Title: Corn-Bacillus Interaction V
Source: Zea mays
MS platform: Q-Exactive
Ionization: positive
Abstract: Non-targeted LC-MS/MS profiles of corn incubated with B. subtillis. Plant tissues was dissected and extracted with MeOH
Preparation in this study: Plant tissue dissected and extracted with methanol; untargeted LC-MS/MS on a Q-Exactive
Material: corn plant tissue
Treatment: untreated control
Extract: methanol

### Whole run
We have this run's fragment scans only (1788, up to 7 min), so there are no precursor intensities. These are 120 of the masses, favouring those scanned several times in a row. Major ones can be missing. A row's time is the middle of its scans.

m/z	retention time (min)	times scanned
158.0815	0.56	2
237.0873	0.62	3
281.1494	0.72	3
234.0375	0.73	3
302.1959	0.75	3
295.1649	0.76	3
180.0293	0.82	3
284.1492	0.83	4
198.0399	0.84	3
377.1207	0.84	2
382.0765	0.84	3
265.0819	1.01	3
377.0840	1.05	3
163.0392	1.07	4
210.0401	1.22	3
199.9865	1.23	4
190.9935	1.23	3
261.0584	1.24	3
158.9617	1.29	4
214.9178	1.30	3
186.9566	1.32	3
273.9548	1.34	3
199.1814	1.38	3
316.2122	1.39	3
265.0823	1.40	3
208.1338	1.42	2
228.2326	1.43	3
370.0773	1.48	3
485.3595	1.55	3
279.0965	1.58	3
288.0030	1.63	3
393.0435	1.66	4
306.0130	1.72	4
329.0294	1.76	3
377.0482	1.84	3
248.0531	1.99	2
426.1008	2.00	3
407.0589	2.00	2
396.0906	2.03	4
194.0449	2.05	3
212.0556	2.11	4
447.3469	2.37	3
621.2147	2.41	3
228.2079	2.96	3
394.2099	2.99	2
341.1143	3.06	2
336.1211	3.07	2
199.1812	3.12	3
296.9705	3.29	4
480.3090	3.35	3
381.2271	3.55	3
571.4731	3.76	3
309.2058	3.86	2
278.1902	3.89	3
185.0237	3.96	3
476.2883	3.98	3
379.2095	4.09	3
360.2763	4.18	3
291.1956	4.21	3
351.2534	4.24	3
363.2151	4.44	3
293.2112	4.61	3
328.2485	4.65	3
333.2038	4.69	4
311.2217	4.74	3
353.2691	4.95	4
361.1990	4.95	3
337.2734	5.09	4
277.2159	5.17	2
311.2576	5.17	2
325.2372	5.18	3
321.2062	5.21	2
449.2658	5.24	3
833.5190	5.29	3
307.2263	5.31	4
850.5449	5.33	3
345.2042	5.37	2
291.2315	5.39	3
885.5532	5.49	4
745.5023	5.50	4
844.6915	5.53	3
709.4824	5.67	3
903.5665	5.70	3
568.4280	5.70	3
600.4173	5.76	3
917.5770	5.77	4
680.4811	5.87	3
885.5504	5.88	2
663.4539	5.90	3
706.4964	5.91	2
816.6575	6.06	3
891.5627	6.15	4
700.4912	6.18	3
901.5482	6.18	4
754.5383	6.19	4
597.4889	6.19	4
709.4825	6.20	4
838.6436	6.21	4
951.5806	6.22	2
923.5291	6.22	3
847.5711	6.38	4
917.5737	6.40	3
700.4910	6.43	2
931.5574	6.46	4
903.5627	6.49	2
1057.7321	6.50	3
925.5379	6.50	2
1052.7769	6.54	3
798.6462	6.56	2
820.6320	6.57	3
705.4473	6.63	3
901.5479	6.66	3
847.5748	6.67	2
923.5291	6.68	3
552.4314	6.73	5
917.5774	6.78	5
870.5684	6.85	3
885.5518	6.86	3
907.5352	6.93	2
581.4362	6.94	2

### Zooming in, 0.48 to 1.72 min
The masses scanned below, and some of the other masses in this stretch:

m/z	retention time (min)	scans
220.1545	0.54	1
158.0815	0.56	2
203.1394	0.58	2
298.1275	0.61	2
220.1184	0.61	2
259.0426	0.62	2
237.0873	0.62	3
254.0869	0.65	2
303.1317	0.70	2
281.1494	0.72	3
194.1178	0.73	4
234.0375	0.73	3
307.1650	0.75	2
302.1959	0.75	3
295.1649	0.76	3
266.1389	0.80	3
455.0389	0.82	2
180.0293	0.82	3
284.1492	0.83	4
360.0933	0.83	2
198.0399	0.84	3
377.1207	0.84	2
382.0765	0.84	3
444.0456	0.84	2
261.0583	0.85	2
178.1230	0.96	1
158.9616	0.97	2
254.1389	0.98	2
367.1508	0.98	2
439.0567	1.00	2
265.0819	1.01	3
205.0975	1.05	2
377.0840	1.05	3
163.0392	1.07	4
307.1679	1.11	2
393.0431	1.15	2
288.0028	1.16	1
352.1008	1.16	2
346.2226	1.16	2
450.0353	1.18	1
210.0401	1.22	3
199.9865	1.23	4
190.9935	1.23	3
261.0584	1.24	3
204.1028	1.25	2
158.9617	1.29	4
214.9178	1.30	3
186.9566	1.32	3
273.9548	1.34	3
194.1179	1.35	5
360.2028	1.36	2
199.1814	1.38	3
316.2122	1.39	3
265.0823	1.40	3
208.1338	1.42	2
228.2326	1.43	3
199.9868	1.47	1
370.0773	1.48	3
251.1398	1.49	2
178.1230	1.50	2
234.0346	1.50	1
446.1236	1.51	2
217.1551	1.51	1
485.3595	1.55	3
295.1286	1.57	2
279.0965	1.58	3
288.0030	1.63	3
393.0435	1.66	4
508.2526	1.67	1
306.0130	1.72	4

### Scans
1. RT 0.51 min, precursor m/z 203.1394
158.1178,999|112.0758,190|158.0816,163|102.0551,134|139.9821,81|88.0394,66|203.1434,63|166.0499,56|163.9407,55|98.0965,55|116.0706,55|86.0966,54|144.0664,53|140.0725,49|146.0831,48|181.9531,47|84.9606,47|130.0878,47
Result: Ion formula C9H19N2O3+; adduct and structure open. Class: Carboxylic acids and derivatives.
Annotated peaks: 158.1178 C8H16NO2+ (CH3NO lost); 158.0816 C7H12NO3+ (C2H7N lost); 144.0664 C6H10NO3+ (C3H9N lost); 116.0706 C5H10NO2+ (C4H9NO lost); 112.0758 C6H10NO+ (C3H9NO2 lost); 102.0551 C4H8NO2+; 98.0965 C6H12N+; 88.0394 C3H6NO2+; 86.0966 C5H12N+

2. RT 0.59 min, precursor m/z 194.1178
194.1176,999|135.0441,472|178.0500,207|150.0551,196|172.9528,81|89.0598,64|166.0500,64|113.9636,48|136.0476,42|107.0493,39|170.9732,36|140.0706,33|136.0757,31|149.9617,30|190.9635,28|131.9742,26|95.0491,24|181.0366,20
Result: Ion formula C11H16NO2+; adduct and structure open.
Annotated peaks: 194.1176 precursor; 150.0551 C8H8NO2+ (C3H8 lost); 140.0706 C7H10NO2+ (C4H6 lost); 136.0757 C8H10NO+ (C3H6O lost); 135.0441 C8H7O2+ (C3H9N lost); 107.0493 C7H7O+ (C4H9NO lost); 95.0491 C6H7O+ (C5H9NO lost)

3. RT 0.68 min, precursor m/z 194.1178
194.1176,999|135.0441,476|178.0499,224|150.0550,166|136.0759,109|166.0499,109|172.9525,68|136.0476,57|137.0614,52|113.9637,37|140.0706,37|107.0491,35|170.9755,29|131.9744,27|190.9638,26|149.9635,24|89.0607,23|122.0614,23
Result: Ion formula C11H16NO2+; adduct and structure open.
Annotated peaks: 194.1176 precursor; 150.0550 C8H8NO2+ (C3H8 lost); 140.0706 C7H10NO2+ (C4H6 lost); 136.0759 C8H10NO+ (C3H6O lost); 135.0441 C8H7O2+ (C3H9N lost); 107.0491 C7H7O+ (C4H9NO lost)

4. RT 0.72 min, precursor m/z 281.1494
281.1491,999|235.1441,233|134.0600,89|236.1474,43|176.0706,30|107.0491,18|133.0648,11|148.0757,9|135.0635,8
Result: Tentative composition C14H21N2O4+. Class: Carboxylic acids and derivatives.
Possible structures for C14H20N2O4 [M+H]+ (probability): CCC(C)C(N=Cc1c(CO)cnc(C)c1O)C(=O)O 0.17; Val-Tyr, CC(C)C(N)C(=O)NC(Cc1ccc(O)cc1)C(=O)O 0.03; something else 0.80
Annotated peaks: 281.1491 precursor; 235.1441 C13H19N2O2+ (CH2O2 lost); 176.0706 C10H10NO2+; 134.0600 C8H8NO+; 133.0648 C9H9O+; 107.0491 C7H7O+

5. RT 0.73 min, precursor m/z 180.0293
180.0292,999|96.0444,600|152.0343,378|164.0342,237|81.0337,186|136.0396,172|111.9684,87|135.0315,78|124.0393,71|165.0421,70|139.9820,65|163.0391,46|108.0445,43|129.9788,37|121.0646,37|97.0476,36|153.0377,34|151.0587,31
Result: Ion formula C8H6NO4+; adduct and structure open.
Possible structures (probability): 7-hydroxy-4H-1,4-benzoxazine-2,3-dione, O=c1[nH]c2ccc(O)cc2oc1=O as [M+H]+ 0.09; TRIBOA, O=C1C(O)Oc2cc(O)ccc2N1O as [M+H-H2O]+ 0.06; something else 0.85
Annotated peaks: 180.0292 precursor; 152.0343 C7H6NO3+ (CO lost); 136.0396 C7H6NO2+ (CO2 lost); 135.0315 C7H5NO2+•; 124.0393 C6H6NO2+ (C2O2 lost); 108.0445 C6H6NO+ (C2O3 lost); 96.0444 C5H6NO+ (C3O3 lost); 81.0337 C5H5O+ (C3HNO3 lost)

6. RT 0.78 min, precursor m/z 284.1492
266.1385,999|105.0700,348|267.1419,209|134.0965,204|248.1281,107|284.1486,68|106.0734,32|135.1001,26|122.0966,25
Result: Likely formula C14H21NO5 ([M+H]+, ion C14H22NO5+).
Possible structures for C14H21NO5 [M+H]+ (probability): 3,4,5,6-tetrahydroxy-2-(2-phenylethylamino)hexanal, O=CC(NCCc1ccccc1)C(O)C(O)C(O)CO 0.14; OCC1OC(O)(CNCCc2ccccc2)C(O)C1O (in silico) 0.05; OC1COC(O)(CNCCc2ccccc2)C(O)C1O (in silico) 0.05; OCC1(O)OC(CNCCc2ccccc2)C(O)C1O 0.03; something else 0.73
Annotated peaks: 284.1486 precursor; 266.1385 C14H20NO4+ (H2O lost); 248.1281 C14H18NO3+ (2 H2O lost); 134.0965 C9H12N+; 105.0700 C8H9+

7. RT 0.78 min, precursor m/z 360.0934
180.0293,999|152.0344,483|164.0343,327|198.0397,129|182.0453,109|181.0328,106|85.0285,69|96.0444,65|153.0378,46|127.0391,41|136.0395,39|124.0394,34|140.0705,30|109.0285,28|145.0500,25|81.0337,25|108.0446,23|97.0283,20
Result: [M+H]+ of C14H17NO10; a weak lead is TRIBOA-glucoside, O=C1C(OC2OC(CO)C(O)C(O)C2O)Oc2cc(O)ccc2N1O or something close to it.
Annotated peaks: 198.0397 C8H8NO5+; 182.0453 C8H8NO4+; 180.0293 C8H6NO4+; 164.0343 C8H6NO3+; 152.0344 C7H6NO3+; 127.0391 C6H7O3+; 96.0444 C5H6NO+; 85.0285 C4H5O2+

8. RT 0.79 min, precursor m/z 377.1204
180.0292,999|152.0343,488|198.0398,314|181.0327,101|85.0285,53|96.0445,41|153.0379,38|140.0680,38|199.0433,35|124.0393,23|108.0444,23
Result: Appears at about the same time as scan 7, and the two masses fit one molecule, C14H17NO10, as [M+H]+ there and [M+NH4]+ here. The ion is then C14H21N2O10+.
Annotated peaks: 198.0398 C8H8NO5+; 180.0292 C8H6NO4+; 152.0343 C7H6NO3+; 124.0393 C6H6NO2+; 85.0285 C4H5O2+

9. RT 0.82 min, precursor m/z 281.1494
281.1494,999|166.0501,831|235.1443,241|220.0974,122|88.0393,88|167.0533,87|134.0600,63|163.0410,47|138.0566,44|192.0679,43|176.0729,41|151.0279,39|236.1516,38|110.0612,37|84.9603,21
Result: Tentative composition C14H21N2O4+.
Annotated peaks: 281.1494 precursor; 235.1443 C13H19N2O2+ (CH2O2 lost); 220.0974 C12H14NO3+ (C2H7NO lost); 166.0501 C8H8NO3+; 134.0600 C8H8NO+; 88.0393 C3H6NO2+

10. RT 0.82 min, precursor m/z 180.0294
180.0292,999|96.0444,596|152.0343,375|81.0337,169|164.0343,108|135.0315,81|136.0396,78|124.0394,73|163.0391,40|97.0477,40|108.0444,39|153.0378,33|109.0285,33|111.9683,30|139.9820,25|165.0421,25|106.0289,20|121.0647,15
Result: Ion formula C8H6NO4+; adduct and structure open.
Possible structures (probability): 7-hydroxy-4H-1,4-benzoxazine-2,3-dione, O=c1[nH]c2ccc(O)cc2oc1=O as [M+H]+ 0.09; TRIBOA, O=C1C(O)Oc2cc(O)ccc2N1O as [M+H-H2O]+ 0.06; something else 0.85
Annotated peaks: 180.0292 precursor; 152.0343 C7H6NO3+ (CO lost); 136.0396 C7H6NO2+ (CO2 lost); 135.0315 C7H5NO2+•; 124.0394 C6H6NO2+ (C2O2 lost); 109.0285 C6H5O2+ (C2HNO2 lost); 108.0444 C6H6NO+ (C2O3 lost); 96.0444 C5H6NO+ (C3O3 lost); 81.0337 C5H5O+ (C3HNO3 lost)

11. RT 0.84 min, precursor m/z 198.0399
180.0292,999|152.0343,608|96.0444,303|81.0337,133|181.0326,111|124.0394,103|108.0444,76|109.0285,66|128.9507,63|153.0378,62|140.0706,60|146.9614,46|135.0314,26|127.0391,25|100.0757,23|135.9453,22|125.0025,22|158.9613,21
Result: Ion formula C8H8NO5+; adduct and structure open.
Annotated peaks: 180.0292 C8H6NO4+ (H2O lost); 152.0343 C7H6NO3+ (CH2O2 lost); 124.0394 C6H6NO2+ (C2H2O3 lost); 109.0285 C6H5O2+ (C2H3NO3 lost); 108.0444 C6H6NO+ (C2H2O4 lost); 96.0444 C5H6NO+; 81.0337 C5H5O+

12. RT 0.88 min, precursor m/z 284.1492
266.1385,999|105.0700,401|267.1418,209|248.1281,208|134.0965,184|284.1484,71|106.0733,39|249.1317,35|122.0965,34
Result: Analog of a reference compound (OCC(O)C(O)C(O)C(CO)NCCc1ccccc1); mass difference -2.0157, -H2. That gives C14H21NO5 ([M+H]+). Suggests two fewer hydrogens (one more ring or double bond). The link is tentative.
Annotated peaks: 284.1484 precursor; 266.1385 C14H20NO4+ (H2O lost); 248.1281 C14H18NO3+ (2 H2O lost); 134.0965 C9H12N+; 122.0965 C8H12N+; 105.0700 C8H9+

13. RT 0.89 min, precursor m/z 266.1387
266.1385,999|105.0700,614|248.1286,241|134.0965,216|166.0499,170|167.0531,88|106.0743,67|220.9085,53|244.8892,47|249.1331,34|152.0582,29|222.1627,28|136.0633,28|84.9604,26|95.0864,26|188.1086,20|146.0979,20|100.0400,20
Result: Appears at about the same time as scan 6, and together they fit one molecule, C14H21NO5, as [M+H]+ there and [M+H-H2O]+ here. So this ion is probably C14H20NO4+.
Annotated peaks: 266.1385 precursor; 248.1286 C14H18NO3+ (H2O lost); 166.0499 C8H8NO3+; 134.0965 C9H12N+; 105.0700 C8H9+; 95.0864 C7H11+

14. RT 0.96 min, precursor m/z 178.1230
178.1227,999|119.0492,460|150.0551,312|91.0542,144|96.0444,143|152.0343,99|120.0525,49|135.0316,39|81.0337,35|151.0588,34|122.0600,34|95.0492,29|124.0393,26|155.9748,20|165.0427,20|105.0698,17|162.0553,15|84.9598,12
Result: Ion formula C11H16NO+; adduct and structure open.
Annotated peaks: 178.1227 precursor; 122.0600 C7H8NO+ (C4H8 lost); 119.0492 C8H7O+ (C3H9N lost); 96.0444 C5H6NO+ (C6H10 lost); 95.0492 C6H7O+ (C5H9N lost); 91.0542 C7H7+ (C4H9NO lost); 81.0337 C5H5O+ (C6H11N lost)

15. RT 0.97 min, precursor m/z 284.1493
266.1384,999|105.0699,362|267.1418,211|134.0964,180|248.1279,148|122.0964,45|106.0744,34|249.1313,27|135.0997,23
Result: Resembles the [M+H]+ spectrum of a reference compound (OCC(O)C(O)C(O)C(CO)NCCc1ccccc1, m/z 286.1649); the precursor differs by -H2. Formula C14H21NO5, [M+H]+. Likely change: two fewer hydrogens (one more ring or double bond). The link is tentative.
Annotated peaks: 266.1384 C14H20NO4+ (H2O lost); 248.1279 C14H18NO3+ (2 H2O lost); 134.0964 C9H12N+; 122.0964 C8H12N+; 105.0699 C8H9+

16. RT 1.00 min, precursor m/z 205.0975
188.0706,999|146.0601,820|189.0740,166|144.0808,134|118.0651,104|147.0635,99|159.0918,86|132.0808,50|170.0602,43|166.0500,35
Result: [M+H]+, C11H12N2O2, NC(Cc1c[nH]c2ccccc12)C(=O)O, Tryptophan [level 2] Ambiguous: O=C(O)CNCc1c[nH]c2ccccc12 fits too. Compound class: Indoles and derivatives.
Annotated peaks: 188.0706 C11H10NO2+ (NH3 lost); 170.0602 C11H8NO+ (H2O + NH3 lost); 159.0918 C10H11N2+ (CH2O2 lost); 146.0601 C9H8NO+ (C2H5NO lost); 144.0808 C10H10N+ (CH3NO2 lost); 132.0808 C9H10N+ (C2H3NO2 lost); 118.0651 C8H8N+ (C3H5NO2 lost)

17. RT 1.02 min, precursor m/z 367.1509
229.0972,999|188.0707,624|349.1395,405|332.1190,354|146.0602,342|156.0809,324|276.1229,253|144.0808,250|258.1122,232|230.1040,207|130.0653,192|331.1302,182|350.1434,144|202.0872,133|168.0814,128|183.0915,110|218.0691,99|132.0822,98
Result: Tentative: 1-beta-D-Glucopyranosyl-L-tryptophan (C17H22N2O7, [M+H]+), NC(Cc1cn(C2OC(CO)C(O)C(O)C2O)c2ccccc12)C(=O)O, or a close isomer.
Annotated peaks: 276.1229 C15H18NO4+ (C2H5NO3 lost); 258.1122 C15H16NO3+; 229.0972 C13H13N2O2+; 202.0872 C12H12NO2+; 188.0707 C11H10NO2+; 183.0915 C12H11N2+; 168.0814 C12H10N+; 156.0809 C11H10N+; 146.0602 C9H8NO+; 144.0808 C10H10N+; 130.0653 C9H8N+

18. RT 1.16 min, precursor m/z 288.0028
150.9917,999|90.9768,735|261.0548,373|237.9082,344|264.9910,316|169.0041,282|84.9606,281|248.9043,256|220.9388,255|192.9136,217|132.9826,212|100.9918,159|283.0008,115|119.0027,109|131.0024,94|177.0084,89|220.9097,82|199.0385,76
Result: Probably not a sample metabolite as such: calcium adduct ion, CaC9H9N2O5Na+. This scan alone may not settle the call.

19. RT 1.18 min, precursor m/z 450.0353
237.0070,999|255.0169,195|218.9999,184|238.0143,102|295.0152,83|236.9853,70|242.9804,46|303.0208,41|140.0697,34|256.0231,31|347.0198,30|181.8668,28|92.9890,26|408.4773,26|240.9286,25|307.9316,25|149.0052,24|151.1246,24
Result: Ranked ion formulas (unconfirmed): C12H18N3NaO10PS+, score 0.64. The first would be C12H18N3O10PS as [M+Na]+.

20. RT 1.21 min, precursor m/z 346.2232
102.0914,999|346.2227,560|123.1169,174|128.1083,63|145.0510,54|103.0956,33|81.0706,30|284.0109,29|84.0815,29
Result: Likely formula C17H31NO6 ([M+H]+, ion C17H32NO6+).
Possible structures for C17H31NO6 [M+H]+ (probability): CC1(C)CC(OC(=O)CCC(=O)OCCO)CC(C)(C)N1CCO (in silico) 0.16; CC1(C)CC(OCCOC(=O)CCC(=O)O)CC(C)(C)N1CCO (in silico) 0.05; something else 0.79
Annotated peaks: 346.2227 precursor; 123.1169 C9H15+; 102.0914 C5H12NO+

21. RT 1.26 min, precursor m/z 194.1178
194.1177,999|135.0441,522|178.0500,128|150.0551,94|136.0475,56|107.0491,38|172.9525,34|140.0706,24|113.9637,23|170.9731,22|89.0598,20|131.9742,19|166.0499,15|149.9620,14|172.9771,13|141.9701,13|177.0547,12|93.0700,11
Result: Ion formula C11H16NO2+; adduct and structure open.
Annotated peaks: 194.1177 precursor; 150.0551 C8H8NO2+ (C3H8 lost); 140.0706 C7H10NO2+ (C4H6 lost); 135.0441 C8H7O2+ (C3H9N lost); 107.0491 C7H7O+ (C4H9NO lost)

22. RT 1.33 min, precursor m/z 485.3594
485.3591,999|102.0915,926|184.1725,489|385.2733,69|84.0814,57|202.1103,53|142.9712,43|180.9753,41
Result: Likely formula C26H48N2O6 ([M+H]+, ion C26H49N2O6+).
Possible structures for C26H48N2O6 [M+H]+ (probability): CC1(C)CC(OC(=O)CCC(=O)OC2CC(C)(C)N(CCO)C(C)(C)C2)CC(C)(C)N1CCO 0.49; CCON1C(C)(C)CC(OC(=O)CCC(=O)OC2CC(C)(C)N(OCC)C(C)(C)C2)CC1(C)C 0.05; something else 0.46
Annotated peaks: 485.3591 precursor; 385.2733 C25H37O3+; 102.0915 C5H12NO+; 84.0814 C5H10N+

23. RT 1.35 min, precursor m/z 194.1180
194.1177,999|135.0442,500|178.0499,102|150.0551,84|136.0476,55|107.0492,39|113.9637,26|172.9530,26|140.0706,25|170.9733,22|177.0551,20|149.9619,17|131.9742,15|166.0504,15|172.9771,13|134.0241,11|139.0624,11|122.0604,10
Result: Ion formula C11H16NO2+; adduct and structure open.
Annotated peaks: 194.1177 precursor; 150.0551 C8H8NO2+ (C3H8 lost); 140.0706 C7H10NO2+ (C4H6 lost); 135.0442 C8H7O2+ (C3H9N lost); 107.0492 C7H7O+ (C4H9NO lost)

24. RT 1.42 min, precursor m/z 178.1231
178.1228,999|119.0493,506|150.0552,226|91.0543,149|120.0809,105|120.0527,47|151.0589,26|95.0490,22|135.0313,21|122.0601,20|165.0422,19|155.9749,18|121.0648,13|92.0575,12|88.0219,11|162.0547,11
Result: Ion formula C11H16NO+; adduct and structure open.
Annotated peaks: 178.1228 precursor; 120.0809 C8H10N+ (C3H6O lost); 119.0493 C8H7O+ (C3H9N lost); 95.0490 C6H7O+ (C5H9N lost); 91.0543 C7H7+ (C4H9NO lost)

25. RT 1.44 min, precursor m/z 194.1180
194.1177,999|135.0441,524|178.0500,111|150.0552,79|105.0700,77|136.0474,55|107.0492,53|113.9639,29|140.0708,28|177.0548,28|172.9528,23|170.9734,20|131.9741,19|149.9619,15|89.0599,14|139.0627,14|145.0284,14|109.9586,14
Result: Ion formula C11H16NO2+; adduct and structure open.
Annotated peaks: 194.1177 precursor; 150.0552 C8H8NO2+ (C3H8 lost); 140.0708 C7H10NO2+ (C4H6 lost); 135.0441 C8H7O2+ (C3H9N lost); 107.0492 C7H7O+ (C4H9NO lost); 105.0700 C8H9+ (C3H7NO2 lost)

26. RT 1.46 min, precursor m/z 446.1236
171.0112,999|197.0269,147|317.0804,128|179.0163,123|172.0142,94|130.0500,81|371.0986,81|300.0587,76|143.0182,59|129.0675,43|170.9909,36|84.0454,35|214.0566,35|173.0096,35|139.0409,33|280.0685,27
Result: Likely formula C17H23N3O9S ([M+H]+, ion C17H24N3O9S+). Class: Carboxylic acids and derivatives.
Possible structures for C17H23N3O9S [M+H]+ (probability): COc1cc(O)cc(SCC(NC(=O)CCC(N)C(=O)O)C(=O)NCC(=O)O)c1O 0.07; Cc1c(O)cc(O)c(O)c1SCC(NC(=O)CCC(N)C(=O)O)C(=O)NCC(=O)O (in silico) 0.04; Cc1cc(O)c(O)c(O)c1SCC(NC(=O)CCC(N)C(=O)O)C(=O)NCC(=O)O (in silico) 0.04; Cc1c(SCC(NC(=O)CCC(N)C(=O)O)C(=O)NCC(=O)O)cc(O)c(O)c1O (in silico) 0.03; something else 0.82
Annotated peaks: 317.0804 C12H17N2O6S+; 197.0269 C9H9O3S+; 179.0163 C9H7O2S+; 171.0112 C7H7O3S+; 130.0500 C5H8NO3+

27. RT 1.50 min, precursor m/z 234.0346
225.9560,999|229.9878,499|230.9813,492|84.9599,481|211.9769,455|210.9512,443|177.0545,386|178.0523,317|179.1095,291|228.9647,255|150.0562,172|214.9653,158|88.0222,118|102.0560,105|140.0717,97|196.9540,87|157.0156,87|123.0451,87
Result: Unknown.

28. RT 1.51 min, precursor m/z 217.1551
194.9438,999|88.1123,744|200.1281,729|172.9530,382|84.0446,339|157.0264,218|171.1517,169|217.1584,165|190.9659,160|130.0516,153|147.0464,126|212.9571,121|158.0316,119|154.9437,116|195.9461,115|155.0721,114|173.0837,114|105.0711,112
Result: Likely formula C10H20N2O3 ([M+H]+, ion C10H21N2O3+). Some main peaks are unassigned, so the spectrum may be mixed.

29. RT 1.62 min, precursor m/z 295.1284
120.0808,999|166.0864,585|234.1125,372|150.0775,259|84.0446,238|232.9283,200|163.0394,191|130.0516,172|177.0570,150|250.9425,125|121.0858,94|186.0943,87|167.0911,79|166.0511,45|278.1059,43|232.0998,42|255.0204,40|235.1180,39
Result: [M+H]+ of C14H18N2O5. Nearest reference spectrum Glutamylphenylalanine, NC(CCC(=O)NC(Cc1ccccc1)C(=O)O)C(=O)O; the fit is partial, so an isomer is as likely.
Annotated peaks: 166.0864 C9H12NO2+; 120.0808 C8H10N+; 84.0446 C4H6NO+

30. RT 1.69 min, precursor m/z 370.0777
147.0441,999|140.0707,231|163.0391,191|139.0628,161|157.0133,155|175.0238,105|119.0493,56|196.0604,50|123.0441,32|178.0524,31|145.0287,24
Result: Formula only (level 4): ion C15H16NO10+; adduct uncertain.
Annotated peaks: 196.0604 C9H10NO4+; 175.0238 C6H7O6+; 163.0391 C9H7O3+; 157.0133 C6H5O5+; 147.0441 C9H7O2+; 140.0707 C7H10NO2+; 139.0628 C7H9NO2+•; 119.0493 C8H7O+

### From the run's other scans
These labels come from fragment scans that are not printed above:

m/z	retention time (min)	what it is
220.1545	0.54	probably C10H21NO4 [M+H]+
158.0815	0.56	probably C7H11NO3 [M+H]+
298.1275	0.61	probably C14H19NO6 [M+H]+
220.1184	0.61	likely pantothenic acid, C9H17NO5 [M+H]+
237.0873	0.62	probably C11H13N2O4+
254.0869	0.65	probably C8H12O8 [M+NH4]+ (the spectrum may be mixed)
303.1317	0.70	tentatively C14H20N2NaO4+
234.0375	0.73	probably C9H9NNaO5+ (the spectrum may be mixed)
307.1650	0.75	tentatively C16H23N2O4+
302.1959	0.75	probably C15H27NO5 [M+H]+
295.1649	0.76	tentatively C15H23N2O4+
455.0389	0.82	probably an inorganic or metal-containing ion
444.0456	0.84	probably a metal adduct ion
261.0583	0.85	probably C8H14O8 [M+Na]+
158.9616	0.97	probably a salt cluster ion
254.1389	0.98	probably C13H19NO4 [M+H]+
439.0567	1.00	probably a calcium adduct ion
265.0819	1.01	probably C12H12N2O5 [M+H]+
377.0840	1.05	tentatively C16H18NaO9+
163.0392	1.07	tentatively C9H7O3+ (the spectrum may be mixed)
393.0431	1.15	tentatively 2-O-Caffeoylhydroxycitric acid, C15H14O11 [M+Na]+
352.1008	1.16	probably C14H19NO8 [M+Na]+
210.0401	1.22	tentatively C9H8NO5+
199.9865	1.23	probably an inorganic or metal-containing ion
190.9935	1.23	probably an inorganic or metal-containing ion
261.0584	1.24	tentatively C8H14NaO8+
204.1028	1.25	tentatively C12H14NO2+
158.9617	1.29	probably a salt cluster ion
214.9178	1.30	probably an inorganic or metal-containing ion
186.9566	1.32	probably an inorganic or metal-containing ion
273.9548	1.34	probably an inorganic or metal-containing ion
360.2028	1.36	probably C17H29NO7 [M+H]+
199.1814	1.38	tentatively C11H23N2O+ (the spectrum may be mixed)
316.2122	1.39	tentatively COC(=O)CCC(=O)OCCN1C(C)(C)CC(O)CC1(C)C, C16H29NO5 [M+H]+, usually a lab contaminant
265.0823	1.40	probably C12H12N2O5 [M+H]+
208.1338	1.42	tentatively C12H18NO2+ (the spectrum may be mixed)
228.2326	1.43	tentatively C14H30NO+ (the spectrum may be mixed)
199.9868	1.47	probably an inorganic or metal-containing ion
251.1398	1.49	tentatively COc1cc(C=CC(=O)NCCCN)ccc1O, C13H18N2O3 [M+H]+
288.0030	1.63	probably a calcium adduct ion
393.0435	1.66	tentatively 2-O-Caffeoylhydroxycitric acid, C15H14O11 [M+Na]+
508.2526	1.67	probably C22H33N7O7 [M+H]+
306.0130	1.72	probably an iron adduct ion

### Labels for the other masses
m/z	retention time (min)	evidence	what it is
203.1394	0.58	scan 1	C9H19N2O3+
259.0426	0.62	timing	probably [M+Na]+ of the molecule that gives 254.0869 (C8H12O8)
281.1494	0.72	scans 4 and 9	tentatively C14H21N2O4+
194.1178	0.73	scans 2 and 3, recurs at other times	C11H16NO2+ (perhaps background, or a peak's tail)
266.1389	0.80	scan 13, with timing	probably [M+H-H2O]+ of the molecule that gives 284.1492 (C14H21NO5)
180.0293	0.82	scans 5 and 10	C8H6NO4+
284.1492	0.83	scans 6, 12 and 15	probably C14H21NO5 [M+H]+
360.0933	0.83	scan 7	tentatively TRIBOA-glucoside or an isomer, C14H17NO10 [M+H]+
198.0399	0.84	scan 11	C8H8NO5+
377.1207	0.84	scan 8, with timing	probably [M+NH4]+ of the molecule that gives 360.0933 (tentatively TRIBOA-glucoside or an isomer)
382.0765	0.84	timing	probably [M+Na]+ of the molecule that gives 360.0933 (tentatively TRIBOA-glucoside or an isomer)
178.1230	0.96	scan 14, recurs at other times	C11H16NO+ (perhaps background, or a peak's tail)
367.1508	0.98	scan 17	tentatively 1-beta-D-Glucopyranosyl-L-tryptophan or an isomer, C17H22N2O7 [M+H]+
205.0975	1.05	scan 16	putatively Tryptophan or an isomer, C11H12N2O2 [M+H]+
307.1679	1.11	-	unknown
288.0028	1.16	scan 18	probably a calcium adduct ion
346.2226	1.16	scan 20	probably C17H31NO6 [M+H]+
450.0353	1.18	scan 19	unknown
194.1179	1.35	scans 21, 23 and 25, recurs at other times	C11H16NO2+ (perhaps background, or a peak's tail)
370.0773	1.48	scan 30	C15H16NO10+
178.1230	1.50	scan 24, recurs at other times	C11H16NO+ (perhaps background, or a peak's tail)
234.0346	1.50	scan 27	unknown
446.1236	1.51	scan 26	probably C17H23N3O9S [M+H]+
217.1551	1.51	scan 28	probably C10H20N2O3 [M+H]+ (the spectrum may be mixed)
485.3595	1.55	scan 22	probably C26H48N2O6 [M+H]+
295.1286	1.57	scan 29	tentatively Glutamylphenylalanine or an isomer, C14H18N2O5 [M+H]+
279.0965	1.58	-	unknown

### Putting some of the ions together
- At 0.65 min, 2 masses probably come from one molecule, C8H12O8: 254.0869 [M+NH4]+ and 259.0426 [M+Na]+.
- At 0.83 min, 2 masses probably come from one molecule, C14H21NO5: 284.1492 [M+H]+ and 266.1389 [M+H-H2O]+.
- At 0.83 min, 3 masses probably come from one molecule, tentatively TRIBOA-glucoside or an isomer (C14H17NO10): 360.0933 [M+H]+, 382.0765 [M+Na]+ and 377.1207 [M+NH4]+.